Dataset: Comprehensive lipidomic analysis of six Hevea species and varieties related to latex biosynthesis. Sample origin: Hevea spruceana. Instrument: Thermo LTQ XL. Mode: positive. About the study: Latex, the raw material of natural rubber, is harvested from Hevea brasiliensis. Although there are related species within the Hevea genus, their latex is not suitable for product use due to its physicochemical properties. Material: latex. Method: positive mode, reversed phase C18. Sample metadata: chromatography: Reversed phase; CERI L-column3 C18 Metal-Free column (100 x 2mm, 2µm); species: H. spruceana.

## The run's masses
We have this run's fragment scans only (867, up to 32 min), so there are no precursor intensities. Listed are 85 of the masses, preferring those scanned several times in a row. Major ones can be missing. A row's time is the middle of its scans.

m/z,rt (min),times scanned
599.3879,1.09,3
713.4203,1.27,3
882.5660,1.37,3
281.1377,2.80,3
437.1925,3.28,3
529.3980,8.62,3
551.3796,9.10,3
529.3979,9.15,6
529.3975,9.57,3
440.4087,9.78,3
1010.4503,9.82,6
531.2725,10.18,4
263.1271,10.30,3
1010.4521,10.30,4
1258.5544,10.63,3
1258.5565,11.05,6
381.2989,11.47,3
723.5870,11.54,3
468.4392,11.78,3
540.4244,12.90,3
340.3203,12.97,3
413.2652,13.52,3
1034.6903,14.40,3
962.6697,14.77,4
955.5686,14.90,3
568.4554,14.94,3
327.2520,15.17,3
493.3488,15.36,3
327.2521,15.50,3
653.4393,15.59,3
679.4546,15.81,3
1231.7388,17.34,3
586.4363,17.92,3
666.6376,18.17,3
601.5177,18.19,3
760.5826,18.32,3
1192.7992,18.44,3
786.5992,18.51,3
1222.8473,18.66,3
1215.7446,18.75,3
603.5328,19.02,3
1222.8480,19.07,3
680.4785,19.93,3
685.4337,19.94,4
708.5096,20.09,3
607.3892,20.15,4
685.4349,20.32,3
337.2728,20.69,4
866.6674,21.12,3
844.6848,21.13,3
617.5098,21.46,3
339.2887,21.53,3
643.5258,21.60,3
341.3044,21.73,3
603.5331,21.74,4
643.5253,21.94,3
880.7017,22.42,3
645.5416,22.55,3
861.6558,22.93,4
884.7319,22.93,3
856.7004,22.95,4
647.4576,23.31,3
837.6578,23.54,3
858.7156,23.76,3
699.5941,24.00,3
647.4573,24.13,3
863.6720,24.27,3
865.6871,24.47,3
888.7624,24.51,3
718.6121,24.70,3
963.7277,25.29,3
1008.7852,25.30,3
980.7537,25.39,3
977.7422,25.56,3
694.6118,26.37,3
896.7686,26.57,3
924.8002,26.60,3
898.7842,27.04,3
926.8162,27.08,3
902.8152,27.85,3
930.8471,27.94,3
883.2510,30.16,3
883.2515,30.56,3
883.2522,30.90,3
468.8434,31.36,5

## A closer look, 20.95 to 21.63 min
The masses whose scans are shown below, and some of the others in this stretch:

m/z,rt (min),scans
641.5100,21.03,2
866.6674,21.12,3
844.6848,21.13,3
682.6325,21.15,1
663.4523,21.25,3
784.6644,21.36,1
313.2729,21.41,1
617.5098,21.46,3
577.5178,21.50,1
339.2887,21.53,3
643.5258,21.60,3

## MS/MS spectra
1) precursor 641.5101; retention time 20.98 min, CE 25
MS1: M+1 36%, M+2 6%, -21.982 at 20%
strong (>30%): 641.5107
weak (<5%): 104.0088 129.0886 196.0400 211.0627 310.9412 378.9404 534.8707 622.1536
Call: Ion formula probably C39H70NaO5+. This ion alone may not settle the call.

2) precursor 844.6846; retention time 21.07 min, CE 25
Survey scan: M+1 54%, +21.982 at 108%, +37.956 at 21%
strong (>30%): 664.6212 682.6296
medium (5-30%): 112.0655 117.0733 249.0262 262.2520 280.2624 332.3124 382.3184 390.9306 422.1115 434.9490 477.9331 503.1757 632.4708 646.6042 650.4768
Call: C48H94NO10+; most likely C48H93NO10 as [M+H]+. No structure assigned. Estimated probability 0.96. Likely class: Sphingolipids.

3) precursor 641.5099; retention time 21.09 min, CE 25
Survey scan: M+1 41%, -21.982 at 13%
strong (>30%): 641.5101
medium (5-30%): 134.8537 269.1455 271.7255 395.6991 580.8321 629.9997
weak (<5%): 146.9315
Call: Reads as inorganic or metal-containing ion. Estimated probability 0.65.

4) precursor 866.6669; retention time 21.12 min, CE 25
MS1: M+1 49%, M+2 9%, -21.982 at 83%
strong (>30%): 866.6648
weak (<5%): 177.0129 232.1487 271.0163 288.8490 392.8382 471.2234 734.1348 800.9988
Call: Elutes with scan 2, and together they fit one molecule, C48H93NO10, as [M+H]+ there and [M+Na]+ here. So this ion is probably C48H93NNaO10+.

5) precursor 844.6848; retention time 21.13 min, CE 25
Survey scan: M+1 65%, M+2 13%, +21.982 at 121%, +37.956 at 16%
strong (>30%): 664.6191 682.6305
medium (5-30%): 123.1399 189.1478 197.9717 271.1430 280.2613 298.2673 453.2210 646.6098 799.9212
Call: C48H94NO10+; most likely C48H93NO10 as [M+H]+. No structure assigned. Estimated probability 0.96. Likely class: Sphingolipids.

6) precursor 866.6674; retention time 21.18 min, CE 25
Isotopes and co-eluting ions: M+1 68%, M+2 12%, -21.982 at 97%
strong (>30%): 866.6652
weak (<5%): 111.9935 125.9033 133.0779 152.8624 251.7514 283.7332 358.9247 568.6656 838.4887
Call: Comes out with scan 2, and the two masses fit one molecule, C48H93NO10, as [M+H]+ there and [M+Na]+ here. So this ion is probably C48H93NNaO10+.

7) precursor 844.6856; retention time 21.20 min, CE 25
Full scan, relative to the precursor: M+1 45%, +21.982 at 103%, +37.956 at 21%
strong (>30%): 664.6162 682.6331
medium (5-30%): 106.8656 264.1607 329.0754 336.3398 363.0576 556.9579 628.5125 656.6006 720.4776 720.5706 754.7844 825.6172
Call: The ion is C48H94NO10+.

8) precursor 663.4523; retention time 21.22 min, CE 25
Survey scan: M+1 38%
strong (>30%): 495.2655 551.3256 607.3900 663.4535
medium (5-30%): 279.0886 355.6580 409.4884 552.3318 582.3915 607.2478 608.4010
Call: [M+H]+ of C42H63O4P, probably Tris(2,4-di-tert-butylphenyl)phosphate, CC(C)(C)c1ccc(OP(=O)(Oc2ccc(C(C)(C)C)cc2C(C)(C)C)Oc2ccc(C(C)(C)C)cc2C(C)(C)C)c(C(C)(C)C)c1.

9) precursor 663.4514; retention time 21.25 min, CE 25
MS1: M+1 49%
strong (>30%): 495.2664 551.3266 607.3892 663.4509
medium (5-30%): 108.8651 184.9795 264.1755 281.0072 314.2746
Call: The ion is C42H64O4P+. Estimated probability 0.97. Likely class: Organic phosphoric acids and derivatives. This scan alone may not settle the call.

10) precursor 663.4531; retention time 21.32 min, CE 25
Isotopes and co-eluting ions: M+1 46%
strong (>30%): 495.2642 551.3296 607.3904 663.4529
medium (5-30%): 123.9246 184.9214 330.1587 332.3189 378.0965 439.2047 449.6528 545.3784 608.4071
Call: The ion is C42H64O4P+. This scan alone may not settle the call.

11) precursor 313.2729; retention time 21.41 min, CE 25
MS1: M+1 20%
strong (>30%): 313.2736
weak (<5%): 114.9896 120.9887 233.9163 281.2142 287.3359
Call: Ion formula probably C19H37O3+.

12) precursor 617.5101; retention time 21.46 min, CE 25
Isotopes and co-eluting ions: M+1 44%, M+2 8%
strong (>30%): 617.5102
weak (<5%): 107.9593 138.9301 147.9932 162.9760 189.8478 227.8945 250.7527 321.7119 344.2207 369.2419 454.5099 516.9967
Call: Reads as inorganic or metal-containing ion. Estimated probability 0.65.

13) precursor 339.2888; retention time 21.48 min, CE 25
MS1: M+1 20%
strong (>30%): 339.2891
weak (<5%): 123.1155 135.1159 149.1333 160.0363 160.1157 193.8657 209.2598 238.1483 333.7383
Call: Ion formula probably C21H39O3+.

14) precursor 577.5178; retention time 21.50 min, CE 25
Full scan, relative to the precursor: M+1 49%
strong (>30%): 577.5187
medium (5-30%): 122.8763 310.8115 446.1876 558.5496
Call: Reads as inorganic or metal-containing ion. Estimated probability 0.65.

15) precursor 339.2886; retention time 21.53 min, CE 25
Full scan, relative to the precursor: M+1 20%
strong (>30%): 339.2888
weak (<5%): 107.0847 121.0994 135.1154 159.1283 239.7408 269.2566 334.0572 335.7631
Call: Ion formula probably C21H39O3+.

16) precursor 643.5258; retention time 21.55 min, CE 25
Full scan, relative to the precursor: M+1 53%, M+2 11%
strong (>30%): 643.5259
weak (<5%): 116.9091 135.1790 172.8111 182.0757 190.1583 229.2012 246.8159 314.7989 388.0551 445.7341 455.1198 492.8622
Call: Ion formula probably C39H72NaO5+. This scan alone may not settle the call.

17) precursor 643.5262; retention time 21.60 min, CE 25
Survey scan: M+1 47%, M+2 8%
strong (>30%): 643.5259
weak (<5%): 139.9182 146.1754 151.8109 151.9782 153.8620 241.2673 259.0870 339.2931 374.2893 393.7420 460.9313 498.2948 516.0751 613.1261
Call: The ion is C39H72NaO5+. This ion alone may not settle the call.

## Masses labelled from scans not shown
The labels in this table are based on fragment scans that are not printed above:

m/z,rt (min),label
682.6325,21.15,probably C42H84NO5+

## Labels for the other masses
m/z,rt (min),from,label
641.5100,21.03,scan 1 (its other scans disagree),tentatively C39H70NaO5+
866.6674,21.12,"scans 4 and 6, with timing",probably [M+Na]+ of the molecule that gives 844.6848 (C48H93NO10)
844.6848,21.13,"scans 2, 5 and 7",probably C48H93NO10 [M+H]+
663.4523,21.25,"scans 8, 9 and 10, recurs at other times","likely Tris(2,4-di-tert-butylphenyl)phosphate, C42H63O4P [M+H]+, usually a lab contaminant (perhaps background, or a peak's tail)"
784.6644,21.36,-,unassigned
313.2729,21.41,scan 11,tentatively C19H37O3+
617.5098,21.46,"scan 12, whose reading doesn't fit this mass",unassigned
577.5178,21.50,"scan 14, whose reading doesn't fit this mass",unassigned
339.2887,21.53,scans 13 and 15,tentatively C21H39O3+
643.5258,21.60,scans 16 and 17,tentatively C39H72NaO5+

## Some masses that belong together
- At 21.13 min, 2 masses probably come from one molecule, C48H93NO10: 844.6848 [M+H]+ and 866.6674 [M+Na]+.